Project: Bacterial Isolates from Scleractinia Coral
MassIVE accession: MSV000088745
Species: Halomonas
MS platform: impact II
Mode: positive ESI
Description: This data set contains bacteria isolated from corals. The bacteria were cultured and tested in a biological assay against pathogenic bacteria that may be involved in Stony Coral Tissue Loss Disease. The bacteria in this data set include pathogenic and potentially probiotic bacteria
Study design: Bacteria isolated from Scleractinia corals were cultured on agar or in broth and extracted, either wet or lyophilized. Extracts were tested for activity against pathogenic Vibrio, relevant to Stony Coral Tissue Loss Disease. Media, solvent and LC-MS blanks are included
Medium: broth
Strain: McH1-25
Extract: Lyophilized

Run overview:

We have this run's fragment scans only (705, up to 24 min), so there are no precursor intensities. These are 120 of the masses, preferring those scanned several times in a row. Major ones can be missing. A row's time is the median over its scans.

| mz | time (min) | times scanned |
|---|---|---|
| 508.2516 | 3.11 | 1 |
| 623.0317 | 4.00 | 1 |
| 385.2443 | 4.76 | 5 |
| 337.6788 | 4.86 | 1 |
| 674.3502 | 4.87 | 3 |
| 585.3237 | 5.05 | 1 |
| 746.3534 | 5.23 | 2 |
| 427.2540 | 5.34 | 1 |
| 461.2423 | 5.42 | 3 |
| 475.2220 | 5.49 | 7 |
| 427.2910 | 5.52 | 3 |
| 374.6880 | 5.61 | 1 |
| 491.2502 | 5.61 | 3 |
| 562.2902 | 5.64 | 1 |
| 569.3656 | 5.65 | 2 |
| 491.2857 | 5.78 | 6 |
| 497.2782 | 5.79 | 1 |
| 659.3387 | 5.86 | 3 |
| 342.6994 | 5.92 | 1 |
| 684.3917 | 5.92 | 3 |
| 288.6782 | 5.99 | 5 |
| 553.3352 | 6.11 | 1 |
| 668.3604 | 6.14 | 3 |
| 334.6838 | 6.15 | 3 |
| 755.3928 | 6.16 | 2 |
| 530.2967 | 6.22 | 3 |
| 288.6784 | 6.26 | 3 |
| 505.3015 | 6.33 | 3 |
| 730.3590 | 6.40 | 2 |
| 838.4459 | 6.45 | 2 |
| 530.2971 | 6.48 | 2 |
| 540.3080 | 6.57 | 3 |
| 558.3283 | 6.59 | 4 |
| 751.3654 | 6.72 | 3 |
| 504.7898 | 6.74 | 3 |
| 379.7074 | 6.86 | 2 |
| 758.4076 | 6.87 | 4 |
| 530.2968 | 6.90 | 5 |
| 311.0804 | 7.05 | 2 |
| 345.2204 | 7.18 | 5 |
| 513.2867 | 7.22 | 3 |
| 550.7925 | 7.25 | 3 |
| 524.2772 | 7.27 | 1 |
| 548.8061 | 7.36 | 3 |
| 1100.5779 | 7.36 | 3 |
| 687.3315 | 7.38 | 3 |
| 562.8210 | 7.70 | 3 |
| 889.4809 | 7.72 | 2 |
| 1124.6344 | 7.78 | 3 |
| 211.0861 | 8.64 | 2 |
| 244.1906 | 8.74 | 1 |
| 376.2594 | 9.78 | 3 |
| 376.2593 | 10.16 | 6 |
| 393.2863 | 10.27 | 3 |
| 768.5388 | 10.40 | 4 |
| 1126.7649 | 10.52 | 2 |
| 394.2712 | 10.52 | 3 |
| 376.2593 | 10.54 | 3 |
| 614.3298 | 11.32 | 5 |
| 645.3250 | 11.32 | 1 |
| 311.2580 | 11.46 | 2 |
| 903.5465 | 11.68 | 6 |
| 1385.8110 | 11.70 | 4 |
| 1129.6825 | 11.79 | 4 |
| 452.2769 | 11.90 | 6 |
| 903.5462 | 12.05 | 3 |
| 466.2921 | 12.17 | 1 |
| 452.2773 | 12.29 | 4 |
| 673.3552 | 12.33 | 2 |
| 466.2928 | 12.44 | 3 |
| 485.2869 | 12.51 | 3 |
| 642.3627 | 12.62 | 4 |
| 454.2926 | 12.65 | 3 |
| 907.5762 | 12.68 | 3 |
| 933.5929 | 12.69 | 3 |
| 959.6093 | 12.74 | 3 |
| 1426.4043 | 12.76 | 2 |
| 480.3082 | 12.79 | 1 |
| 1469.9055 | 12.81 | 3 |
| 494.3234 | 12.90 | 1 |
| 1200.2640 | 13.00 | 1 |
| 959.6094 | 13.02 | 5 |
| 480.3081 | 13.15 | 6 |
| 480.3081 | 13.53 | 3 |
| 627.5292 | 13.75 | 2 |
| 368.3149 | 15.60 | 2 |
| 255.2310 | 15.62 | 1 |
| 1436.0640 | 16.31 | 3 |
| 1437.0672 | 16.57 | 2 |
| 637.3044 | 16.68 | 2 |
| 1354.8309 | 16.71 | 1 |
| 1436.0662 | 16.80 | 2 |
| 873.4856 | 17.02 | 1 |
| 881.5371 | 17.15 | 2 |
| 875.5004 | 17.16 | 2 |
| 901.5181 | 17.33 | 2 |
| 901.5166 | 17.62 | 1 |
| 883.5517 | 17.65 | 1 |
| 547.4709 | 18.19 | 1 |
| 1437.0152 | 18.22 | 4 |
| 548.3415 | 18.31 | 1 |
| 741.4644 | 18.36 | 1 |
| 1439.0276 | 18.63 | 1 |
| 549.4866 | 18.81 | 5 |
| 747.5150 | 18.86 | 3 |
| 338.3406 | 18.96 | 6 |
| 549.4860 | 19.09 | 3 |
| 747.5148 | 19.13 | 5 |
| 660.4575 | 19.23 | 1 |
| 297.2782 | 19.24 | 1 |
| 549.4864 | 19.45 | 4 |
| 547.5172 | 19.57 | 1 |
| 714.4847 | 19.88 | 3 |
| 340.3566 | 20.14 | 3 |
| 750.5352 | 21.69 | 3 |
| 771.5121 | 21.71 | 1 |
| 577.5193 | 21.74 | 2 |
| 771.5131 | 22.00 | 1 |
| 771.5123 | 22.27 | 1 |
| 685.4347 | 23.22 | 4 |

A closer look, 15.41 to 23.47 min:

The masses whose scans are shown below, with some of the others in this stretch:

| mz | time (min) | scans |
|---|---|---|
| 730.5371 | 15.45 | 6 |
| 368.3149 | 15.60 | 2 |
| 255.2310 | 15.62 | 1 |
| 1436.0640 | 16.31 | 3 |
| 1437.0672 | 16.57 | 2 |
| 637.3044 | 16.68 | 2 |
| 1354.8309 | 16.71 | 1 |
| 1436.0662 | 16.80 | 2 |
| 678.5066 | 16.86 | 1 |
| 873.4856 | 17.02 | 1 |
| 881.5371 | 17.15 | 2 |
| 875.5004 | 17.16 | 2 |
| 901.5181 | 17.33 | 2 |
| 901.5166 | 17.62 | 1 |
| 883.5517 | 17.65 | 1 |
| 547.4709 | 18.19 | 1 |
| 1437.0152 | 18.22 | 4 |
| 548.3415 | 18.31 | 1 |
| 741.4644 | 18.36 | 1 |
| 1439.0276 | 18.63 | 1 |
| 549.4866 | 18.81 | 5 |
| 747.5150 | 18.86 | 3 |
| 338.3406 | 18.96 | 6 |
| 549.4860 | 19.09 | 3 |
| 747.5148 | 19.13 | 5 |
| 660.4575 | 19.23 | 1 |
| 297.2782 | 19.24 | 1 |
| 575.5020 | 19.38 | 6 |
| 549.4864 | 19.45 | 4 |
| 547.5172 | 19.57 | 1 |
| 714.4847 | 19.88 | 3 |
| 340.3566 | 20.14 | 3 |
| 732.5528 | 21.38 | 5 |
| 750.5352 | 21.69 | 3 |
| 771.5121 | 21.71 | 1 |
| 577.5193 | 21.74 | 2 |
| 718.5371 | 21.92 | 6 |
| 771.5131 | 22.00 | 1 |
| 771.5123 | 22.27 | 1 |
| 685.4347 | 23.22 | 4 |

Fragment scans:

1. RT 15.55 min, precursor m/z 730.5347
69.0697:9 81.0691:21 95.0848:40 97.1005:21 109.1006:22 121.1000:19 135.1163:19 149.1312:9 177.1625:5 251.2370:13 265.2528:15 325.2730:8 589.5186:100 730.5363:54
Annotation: Fragments: 589.5186 C38H69O4+, 95.0848 C7H11+. Lipid: PE 35:2 (C40H76NO8P, [M+H]+).

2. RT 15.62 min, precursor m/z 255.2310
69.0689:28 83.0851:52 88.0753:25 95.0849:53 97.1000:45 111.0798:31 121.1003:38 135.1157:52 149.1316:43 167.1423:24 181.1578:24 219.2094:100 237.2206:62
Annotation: Mass differences fit 2 H2O to 219.2094. Assigned ions: 237.2206 C16H29O+, 219.2094 C16H27+, 135.1157 C10H15+, 97.1000 C7H13+, 95.0849 C7H11+, 83.0851 C6H11+. C16H31O2+; most likely C16H30O2 as [M+H]+. No structure assigned.
Possible structures for C16H30O2 [M+H]+ (probability):
  5-hexadecanolide, CCCCCCCCCCCC1CCCC(=O)O1: 0.22
  8-nonyloxocan-2-one, CCCCCCCCCC1CCCCCC(=O)O1: 0.04
  5-Dodecyldihydro-2(3H)-furanone, CCCCCCCCCCCCC1CCC(=O)O1: 0.03
  none of these: 0.71

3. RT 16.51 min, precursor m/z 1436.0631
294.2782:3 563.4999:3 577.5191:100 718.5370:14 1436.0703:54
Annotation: Composition C78H153N2O16P2+; not identified further. This ion alone may not settle the call. Some main peaks are unassigned, so the spectrum may be mixed.

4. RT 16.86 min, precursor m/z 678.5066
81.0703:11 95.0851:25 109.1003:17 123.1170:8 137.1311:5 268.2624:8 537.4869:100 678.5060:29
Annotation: Assigned ions: 537.4869 C34H65O4+, 95.0851 C7H11+. phosphatidylethanolamine; PE 31:0; C36H72NO8P; [M+H]+.

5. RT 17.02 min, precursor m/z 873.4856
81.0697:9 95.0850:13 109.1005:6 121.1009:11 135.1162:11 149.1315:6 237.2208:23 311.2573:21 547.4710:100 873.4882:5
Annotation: Fragments: 311.2573 C19H35O3+, 237.2208 C16H29O+, 95.0850 C7H11+. C41H79O15P2+; most likely C41H78O15P2 as [M+H]+. No structure assigned. Likely class: Glycerophospholipids.
Possible structures for C41H78O15P2 [M+H]+ (probability):
  CCCCCCC=CCCCCCCCC(=O)OCC(COP(=O)(O)OCC(O)COP(=O)(O)OCC(O)CO)OC(=O)CCCCCCCC=CCCCCCC (in silico): 0.21
  none of these: 0.79

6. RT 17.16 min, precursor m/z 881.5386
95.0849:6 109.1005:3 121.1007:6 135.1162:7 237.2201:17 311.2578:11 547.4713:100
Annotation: Fragments with one fitting formula: 135.1162 C10H15+, 121.1007 C9H13+, 95.0849 C7H11+. No formula scored well. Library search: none.

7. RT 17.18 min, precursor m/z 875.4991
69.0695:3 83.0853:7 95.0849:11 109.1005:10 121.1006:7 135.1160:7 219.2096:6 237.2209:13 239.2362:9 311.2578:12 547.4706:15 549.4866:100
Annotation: Assigned product ions: 311.2578 C19H35O3+, 237.2209 C16H29O+, 95.0849 C7H11+. [M+H]+ of C41H80O15P2; a weak lead is CCCCCCC=CCCCCCCCC(=O)OC(COC(=O)CCCCCCCCCCCCCCC)COP(=O)(O)OCC(O)COP(=O)(O)OCC(O)CO or something close to it. Likely class: Glycerophospholipids.

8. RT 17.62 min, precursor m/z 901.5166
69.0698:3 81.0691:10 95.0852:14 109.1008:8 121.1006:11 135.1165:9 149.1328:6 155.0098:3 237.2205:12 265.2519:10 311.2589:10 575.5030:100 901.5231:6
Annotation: Ion formula probably C43H83O15P2+. A better scan would help confirm this.
Possible structures for C43H82O15P2 [M+H]+ (probability):
  CCCCCCC=CCCCCCCCC(=O)OCC(O)COP(=O)(O)OCC(O)COP(=O)(O)OCC(O)COC(=O)CCCCCCCC=CCCCCCCCC: 0.17
  none of these: 0.83

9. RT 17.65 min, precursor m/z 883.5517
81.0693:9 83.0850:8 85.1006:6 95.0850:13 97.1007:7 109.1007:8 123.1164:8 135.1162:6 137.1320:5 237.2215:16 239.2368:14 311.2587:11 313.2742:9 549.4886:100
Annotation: Fragments with one fitting formula: 123.1164 C9H15+, 109.1007 C8H13+, 95.0850 C7H11+, 83.0850 C6H11+, 81.0693 C6H9+. No formula scored well. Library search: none.

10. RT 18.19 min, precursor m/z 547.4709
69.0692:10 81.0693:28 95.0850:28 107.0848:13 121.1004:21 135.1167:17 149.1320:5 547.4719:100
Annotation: C35H63O4+; most likely C35H64O5 as [M+H-H2O]+. No structure assigned. Likely class: Glycerolipids. A better scan would help confirm this.

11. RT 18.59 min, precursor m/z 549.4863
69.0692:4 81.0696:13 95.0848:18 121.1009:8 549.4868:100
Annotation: C35H65O4+; most likely C35H66O5 as [M+H-H2O]+. No structure assigned. Likely class: Glycerolipids. A better scan would help confirm this.

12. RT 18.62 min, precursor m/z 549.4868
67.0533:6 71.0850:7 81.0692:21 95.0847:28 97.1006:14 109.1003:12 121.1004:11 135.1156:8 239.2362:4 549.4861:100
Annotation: Fragment formulas: 97.1006 C7H13+, 95.0847 C7H11+, 81.0692 C6H9+. Ion formula probably C35H65O4+.

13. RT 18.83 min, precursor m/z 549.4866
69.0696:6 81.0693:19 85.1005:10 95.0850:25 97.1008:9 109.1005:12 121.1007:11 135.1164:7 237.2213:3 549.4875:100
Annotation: Fragment formulas: 109.1005 C8H13+, 95.0850 C7H11+, 81.0693 C6H9+. Ion formula probably C35H65O4+.

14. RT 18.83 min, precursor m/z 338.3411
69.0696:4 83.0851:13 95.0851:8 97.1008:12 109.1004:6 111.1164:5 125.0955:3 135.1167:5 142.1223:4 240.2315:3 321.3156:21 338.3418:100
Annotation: Fragments: 321.3156 C22H41O+, 97.1008 C7H13+, 83.0851 C6H11+. A weak lead: FA 22:1 amide, C22H43NO, [M+H]+.

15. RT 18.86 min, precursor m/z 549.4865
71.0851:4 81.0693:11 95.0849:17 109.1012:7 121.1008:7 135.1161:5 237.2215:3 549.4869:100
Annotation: Fragment formulas: 95.0849 C7H11+, 81.0693 C6H9+. Ion formula probably C35H65O4+.

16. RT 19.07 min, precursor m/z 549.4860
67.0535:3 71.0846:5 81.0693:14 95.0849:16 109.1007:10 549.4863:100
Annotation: Assigned product ions: 109.1007 C8H13+, 95.0849 C7H11+, 81.0693 C6H9+. Ion formula probably C35H65O4+.

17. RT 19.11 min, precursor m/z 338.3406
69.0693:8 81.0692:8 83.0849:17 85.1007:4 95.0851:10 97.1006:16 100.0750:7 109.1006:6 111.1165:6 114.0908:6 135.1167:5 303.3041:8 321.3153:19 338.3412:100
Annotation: Tentative: FA 22:1 amide (C22H43NO, [M+H]+).

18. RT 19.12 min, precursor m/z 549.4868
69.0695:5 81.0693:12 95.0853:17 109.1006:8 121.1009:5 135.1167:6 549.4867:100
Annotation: Assigned ions: 135.1167 C10H15+, 121.1009 C9H13+, 109.1006 C8H13+, 95.0853 C7H11+, 81.0693 C6H9+, 69.0695 C5H9+. Ion formula probably C35H65O4+.

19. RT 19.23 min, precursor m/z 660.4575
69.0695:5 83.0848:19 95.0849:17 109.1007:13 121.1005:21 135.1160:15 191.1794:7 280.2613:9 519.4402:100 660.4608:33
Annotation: Peaks explained: 519.4402 C33H59O4+, 121.1005 C9H13+, 95.0849 C7H11+, 83.0848 C6H11+. Fragments are those of a phosphatidylethanolamine. Mass fits PE 30:2, C35H66NO8P, as [M+H]+. Sum composition; the individual chains are not resolved.

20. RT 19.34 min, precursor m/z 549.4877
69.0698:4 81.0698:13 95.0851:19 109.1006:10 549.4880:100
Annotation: Assigned ions: 95.0851 C7H11+, 81.0698 C6H9+. Ion formula probably C35H65O4+.

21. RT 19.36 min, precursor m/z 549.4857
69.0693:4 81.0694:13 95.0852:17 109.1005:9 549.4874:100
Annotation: Assigned product ions: 109.1005 C8H13+, 95.0852 C7H11+, 81.0694 C6H9+, 69.0693 C5H9+. Ion formula probably C35H65O4+.

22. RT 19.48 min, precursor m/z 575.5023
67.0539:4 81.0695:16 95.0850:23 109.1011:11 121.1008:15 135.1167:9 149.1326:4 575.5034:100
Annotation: Peaks explained: 121.1008 C9H13+, 95.0850 C7H11+, 81.0695 C6H9+. Ion formula probably C37H67O4+.

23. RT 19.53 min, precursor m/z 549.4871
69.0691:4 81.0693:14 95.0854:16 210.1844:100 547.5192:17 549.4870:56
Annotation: Ion formula probably C35H65O4+. A better scan would help confirm this. Some main peaks are unassigned, so the spectrum may be mixed.

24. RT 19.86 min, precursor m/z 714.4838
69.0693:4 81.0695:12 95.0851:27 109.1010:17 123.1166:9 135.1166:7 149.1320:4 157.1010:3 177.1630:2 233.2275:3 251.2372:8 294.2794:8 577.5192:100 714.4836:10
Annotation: Fragments with one fitting formula: 135.1166 C10H15+, 123.1166 C9H15+, 109.1010 C8H13+, 95.0851 C7H11+, 81.0695 C6H9+. No formula scored well. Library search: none.

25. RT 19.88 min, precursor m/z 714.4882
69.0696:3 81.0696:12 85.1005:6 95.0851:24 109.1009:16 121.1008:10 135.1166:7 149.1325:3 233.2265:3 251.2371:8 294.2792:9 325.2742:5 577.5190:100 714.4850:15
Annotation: Fragments with one fitting formula: 135.1166 C10H15+, 121.1008 C9H13+, 109.1009 C8H13+, 95.0851 C7H11+, 81.0696 C6H9+. No formula scored well. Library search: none.

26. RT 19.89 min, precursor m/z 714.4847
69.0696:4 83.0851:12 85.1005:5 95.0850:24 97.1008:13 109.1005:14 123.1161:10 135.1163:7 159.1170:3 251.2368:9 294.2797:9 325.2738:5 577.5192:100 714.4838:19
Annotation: Fragments with one fitting formula: 123.1161 C9H15+, 109.1005 C8H13+, 97.1008 C7H13+, 95.0850 C7H11+, 83.0851 C6H11+. Candidate ion formulas, none certain: C42H69NO6P+, score 0.11. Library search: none.

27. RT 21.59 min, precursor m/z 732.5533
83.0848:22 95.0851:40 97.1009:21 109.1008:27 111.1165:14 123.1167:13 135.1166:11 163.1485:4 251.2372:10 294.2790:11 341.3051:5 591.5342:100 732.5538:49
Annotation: Fragment formulas: 591.5342 C38H71O4+, 109.1008 C8H13+, 95.0851 C7H11+. [M+H]+ of PE 35:1, C40H78NO8P (rule-based lipid annotation).

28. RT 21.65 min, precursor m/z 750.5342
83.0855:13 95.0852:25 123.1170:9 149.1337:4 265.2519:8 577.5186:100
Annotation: Fragments with one fitting formula: 123.1170 C9H15+, 95.0852 C7H11+, 83.0855 C6H11+. Candidate ion formulas, none certain: C39H76NO12+, score 0.33. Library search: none.

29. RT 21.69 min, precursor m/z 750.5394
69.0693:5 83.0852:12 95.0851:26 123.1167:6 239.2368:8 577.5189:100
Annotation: Fragments with one fitting formula: 123.1167 C9H15+, 95.0851 C7H11+, 83.0852 C6H11+, 69.0693 C5H9+. Candidate ion formulas, none certain: C39H76NO12+, score 0.14. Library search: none.

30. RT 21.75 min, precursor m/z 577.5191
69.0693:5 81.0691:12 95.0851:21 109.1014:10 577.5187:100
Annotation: Fragments: 95.0851 C7H11+, 81.0691 C6H9+. Composition C37H69O4+; not identified further. Likely class: Glycerolipids.

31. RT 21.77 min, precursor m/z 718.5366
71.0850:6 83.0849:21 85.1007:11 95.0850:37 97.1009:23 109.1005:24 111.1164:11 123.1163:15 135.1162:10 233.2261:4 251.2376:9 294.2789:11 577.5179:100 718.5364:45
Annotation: Assigned ions: 577.5179 C37H69O4+, 109.1005 C8H13+, 97.1009 C7H13+, 95.0850 C7H11+. [M+H]+ of PE 34:1, C39H76NO8P (rule-based lipid annotation). Sum composition; the individual chains are not resolved.

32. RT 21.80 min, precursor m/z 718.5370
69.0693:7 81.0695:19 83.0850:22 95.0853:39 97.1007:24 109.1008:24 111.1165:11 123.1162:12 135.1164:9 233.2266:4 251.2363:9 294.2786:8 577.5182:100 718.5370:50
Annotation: Assigned ions: 577.5182 C37H69O4+, 109.1008 C8H13+, 97.1007 C7H13+, 95.0853 C7H11+. phosphatidylethanolamine; PE 34:1; C39H76NO8P; [M+H]+. Only the total of carbons and double bonds is known.

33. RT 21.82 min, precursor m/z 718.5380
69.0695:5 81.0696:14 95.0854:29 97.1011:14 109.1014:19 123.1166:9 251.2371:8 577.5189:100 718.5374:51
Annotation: Peaks explained: 577.5189 C37H69O4+, 123.1166 C9H15+, 109.1014 C8H13+, 97.1011 C7H13+, 95.0854 C7H11+, 81.0696 C6H9+. Fragments are those of a phosphatidylethanolamine. Mass fits PE 34:1, C39H76NO8P, as [M+H]+.

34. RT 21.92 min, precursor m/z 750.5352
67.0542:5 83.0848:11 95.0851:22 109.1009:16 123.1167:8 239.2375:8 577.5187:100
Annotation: Fragments with one fitting formula: 123.1167 C9H15+, 109.1009 C8H13+, 95.0851 C7H11+, 83.0848 C6H11+. Candidate ion formulas, none certain: C39H76NO12+, score 0.26. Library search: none.

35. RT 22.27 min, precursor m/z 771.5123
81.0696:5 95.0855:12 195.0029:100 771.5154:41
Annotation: Ion formula probably C40H77NaO10P+.

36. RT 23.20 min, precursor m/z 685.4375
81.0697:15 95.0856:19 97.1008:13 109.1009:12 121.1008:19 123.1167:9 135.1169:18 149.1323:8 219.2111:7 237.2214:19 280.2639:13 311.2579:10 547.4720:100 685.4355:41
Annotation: Fragments with one fitting formula: 135.1169 C10H15+, 121.1008 C9H13+, 97.1008 C7H13+, 95.0856 C7H11+, 81.0697 C6H9+. No formula scored well. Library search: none.

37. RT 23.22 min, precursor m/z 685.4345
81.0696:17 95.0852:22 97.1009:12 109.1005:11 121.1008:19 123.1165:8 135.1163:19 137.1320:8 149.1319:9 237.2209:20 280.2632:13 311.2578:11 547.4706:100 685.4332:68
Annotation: Ion formula probably C42H63NaO4P+. This ion alone may not settle the call.

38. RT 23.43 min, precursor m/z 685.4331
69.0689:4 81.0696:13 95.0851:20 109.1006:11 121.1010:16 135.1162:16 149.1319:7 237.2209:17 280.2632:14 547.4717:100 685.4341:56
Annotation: Fragments with one fitting formula: 135.1162 C10H15+, 121.1010 C9H13+, 109.1006 C8H13+, 95.0851 C7H11+, 81.0696 C6H9+. No formula scored well. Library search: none.

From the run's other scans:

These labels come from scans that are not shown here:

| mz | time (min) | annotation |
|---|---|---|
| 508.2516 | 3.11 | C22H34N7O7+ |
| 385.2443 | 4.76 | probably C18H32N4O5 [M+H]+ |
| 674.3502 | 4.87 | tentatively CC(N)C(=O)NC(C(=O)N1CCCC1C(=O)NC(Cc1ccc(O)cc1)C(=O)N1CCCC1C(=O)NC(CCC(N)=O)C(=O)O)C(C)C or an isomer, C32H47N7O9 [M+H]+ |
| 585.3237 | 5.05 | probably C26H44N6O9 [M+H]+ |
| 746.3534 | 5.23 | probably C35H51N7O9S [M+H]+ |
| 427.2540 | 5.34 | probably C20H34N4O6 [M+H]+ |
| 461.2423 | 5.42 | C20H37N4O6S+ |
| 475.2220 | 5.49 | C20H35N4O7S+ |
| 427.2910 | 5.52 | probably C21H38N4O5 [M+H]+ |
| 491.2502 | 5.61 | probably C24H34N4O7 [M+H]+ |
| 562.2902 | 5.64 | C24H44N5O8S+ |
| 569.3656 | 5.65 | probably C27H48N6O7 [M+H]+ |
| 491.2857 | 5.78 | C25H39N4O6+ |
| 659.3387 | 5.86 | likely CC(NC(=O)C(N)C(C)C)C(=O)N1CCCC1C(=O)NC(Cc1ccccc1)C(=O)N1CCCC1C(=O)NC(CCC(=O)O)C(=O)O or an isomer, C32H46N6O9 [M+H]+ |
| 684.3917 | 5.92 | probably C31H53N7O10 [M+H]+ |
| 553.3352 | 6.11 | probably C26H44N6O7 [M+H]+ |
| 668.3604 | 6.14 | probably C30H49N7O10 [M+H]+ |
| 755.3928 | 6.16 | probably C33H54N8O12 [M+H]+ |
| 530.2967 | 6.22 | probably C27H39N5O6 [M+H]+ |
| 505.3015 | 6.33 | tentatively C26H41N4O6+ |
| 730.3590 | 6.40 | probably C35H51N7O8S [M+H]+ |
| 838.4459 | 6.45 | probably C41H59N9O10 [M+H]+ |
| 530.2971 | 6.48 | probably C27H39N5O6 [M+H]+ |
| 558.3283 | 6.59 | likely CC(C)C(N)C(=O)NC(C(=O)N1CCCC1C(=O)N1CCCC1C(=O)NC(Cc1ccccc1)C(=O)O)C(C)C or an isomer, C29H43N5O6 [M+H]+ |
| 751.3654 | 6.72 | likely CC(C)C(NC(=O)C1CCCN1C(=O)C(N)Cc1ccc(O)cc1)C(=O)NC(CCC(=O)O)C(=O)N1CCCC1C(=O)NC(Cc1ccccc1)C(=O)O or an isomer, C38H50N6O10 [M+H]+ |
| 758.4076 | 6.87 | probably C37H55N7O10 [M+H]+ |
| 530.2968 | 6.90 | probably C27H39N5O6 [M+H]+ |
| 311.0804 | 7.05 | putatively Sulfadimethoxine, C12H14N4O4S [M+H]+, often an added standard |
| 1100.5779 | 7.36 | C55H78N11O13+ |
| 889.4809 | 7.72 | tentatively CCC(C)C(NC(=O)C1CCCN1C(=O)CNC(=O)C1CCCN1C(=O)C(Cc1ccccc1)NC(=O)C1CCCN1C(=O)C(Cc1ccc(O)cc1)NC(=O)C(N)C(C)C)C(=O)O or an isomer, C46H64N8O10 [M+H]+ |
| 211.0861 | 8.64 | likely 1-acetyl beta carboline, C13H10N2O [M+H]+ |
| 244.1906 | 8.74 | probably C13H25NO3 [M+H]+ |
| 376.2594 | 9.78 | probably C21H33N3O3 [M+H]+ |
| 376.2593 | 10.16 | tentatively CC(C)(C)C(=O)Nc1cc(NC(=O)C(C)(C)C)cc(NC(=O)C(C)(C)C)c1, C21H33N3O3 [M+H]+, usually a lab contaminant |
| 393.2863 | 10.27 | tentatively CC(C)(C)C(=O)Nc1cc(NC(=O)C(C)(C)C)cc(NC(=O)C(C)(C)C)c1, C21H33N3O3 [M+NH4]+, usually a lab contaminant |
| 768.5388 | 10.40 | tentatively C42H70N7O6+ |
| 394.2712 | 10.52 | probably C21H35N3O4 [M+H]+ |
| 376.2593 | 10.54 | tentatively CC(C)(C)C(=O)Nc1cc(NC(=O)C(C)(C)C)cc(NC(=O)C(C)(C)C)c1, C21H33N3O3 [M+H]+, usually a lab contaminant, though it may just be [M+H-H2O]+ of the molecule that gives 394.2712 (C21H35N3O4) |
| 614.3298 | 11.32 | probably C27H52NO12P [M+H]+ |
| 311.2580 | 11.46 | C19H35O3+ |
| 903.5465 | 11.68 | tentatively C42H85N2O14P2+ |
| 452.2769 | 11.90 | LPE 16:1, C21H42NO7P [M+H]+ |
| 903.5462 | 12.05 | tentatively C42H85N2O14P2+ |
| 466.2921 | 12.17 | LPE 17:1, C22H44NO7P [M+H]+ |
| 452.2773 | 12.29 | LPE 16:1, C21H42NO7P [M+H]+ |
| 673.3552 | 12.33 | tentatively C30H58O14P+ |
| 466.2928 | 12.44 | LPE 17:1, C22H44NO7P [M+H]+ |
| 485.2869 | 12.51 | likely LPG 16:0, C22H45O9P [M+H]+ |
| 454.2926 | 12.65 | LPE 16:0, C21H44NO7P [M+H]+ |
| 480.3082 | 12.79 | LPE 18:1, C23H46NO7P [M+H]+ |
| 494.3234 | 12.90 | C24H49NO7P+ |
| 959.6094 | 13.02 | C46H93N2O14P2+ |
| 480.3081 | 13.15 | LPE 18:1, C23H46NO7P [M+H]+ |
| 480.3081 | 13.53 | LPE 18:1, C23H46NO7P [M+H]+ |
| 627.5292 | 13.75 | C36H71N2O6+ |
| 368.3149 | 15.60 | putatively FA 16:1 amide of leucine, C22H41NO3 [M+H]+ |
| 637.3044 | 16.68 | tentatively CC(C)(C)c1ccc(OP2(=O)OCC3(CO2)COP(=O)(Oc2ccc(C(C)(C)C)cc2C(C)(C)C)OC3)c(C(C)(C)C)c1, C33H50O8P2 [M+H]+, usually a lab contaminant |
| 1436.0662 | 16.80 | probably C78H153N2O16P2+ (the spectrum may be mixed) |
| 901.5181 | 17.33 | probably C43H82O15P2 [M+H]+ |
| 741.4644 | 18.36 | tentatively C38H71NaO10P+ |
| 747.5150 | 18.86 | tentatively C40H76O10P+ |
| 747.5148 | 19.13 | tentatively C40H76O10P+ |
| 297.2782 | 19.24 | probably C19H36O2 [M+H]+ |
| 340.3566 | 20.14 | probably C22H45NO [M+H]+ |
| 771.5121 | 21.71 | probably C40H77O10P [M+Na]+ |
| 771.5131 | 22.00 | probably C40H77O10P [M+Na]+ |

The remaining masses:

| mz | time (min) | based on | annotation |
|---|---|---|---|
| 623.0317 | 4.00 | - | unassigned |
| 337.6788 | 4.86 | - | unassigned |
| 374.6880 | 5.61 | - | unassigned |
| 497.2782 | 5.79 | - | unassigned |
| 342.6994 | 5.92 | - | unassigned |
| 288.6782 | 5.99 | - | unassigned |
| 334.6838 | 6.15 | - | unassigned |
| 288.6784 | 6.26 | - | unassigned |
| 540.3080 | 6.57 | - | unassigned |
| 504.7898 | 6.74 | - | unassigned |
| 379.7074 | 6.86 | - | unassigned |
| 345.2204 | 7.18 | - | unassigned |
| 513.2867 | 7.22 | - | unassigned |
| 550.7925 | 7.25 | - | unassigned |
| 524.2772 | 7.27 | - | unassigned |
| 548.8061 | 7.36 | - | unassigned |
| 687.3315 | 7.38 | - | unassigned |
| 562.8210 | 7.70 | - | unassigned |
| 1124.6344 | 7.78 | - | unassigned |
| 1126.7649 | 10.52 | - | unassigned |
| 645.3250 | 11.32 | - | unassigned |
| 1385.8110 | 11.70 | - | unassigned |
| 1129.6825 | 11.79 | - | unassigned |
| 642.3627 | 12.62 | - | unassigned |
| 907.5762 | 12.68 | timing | probably [2M+H]+ of the molecule that gives 454.2926 (LPE 16:0) |
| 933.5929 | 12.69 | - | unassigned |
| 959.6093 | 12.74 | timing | probably [2M+H]+ of the molecule that gives 480.3082 (LPE 18:1) |
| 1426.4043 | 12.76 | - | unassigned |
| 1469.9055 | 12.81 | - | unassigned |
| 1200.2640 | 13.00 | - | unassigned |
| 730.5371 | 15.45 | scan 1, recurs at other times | PE 35:2, C40H76NO8P [M+H]+ (perhaps background, or a peak's tail) |
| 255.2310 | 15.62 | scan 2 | probably C16H30O2 [M+H]+ |
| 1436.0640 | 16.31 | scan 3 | probably C78H153N2O16P2+ (the spectrum may be mixed) |
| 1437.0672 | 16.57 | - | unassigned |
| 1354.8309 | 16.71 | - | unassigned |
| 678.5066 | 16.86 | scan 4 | PE 31:0, C36H72NO8P [M+H]+ |
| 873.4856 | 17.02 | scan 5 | probably C41H78O15P2 [M+H]+ |
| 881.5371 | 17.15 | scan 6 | unassigned |
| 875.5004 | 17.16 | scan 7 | tentatively CCCCCCC=CCCCCCCCC(=O)OC(COC(=O)CCCCCCCCCCCCCCC)COP(=O)(O)OCC(O)COP(=O)(O)OCC(O)CO or an isomer, C41H80O15P2 [M+H]+ |
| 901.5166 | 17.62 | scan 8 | tentatively C43H83O15P2+ |
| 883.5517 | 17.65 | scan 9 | unassigned |
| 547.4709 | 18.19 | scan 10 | probably C35H64O5 [M+H-H2O]+ |
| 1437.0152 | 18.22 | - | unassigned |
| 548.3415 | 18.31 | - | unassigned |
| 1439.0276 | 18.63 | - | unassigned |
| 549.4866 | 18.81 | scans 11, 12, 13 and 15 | probably C35H66O5 [M+H-H2O]+ |
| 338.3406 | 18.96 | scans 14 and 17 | tentatively FA 22:1 amide, C22H43NO [M+H]+, usually a lab contaminant |
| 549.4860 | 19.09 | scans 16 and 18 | tentatively C35H65O4+ |
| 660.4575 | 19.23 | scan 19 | PE 30:2, C35H66NO8P [M+H]+ |
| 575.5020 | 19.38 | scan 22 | tentatively C37H67O4+ |
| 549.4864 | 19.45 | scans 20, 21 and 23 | tentatively C35H65O4+ |
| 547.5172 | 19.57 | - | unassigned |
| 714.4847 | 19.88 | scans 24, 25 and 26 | unassigned |
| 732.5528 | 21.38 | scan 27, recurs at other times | PE 35:1, C40H78NO8P [M+H]+ (perhaps background, or a peak's tail) |
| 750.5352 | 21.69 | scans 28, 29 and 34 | unassigned |
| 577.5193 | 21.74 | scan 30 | C37H69O4+ |
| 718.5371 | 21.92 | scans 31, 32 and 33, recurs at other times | PE 34:1, C39H76NO8P [M+H]+ (perhaps background, or a peak's tail) |
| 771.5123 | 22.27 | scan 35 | tentatively C40H77NaO10P+ |
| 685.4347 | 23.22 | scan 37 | tentatively C42H63NaO4P+ |

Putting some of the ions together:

- At 12.65 min, 2 masses probably come from one molecule, LPE 16:0 (C21H44NO7P): 454.2926 [M+H]+ and 907.5762 [2M+H]+.
- At 12.79 min, 2 masses probably come from one molecule, LPE 18:1 (C23H46NO7P): 480.3082 [M+H]+ and 959.6093 [2M+H]+.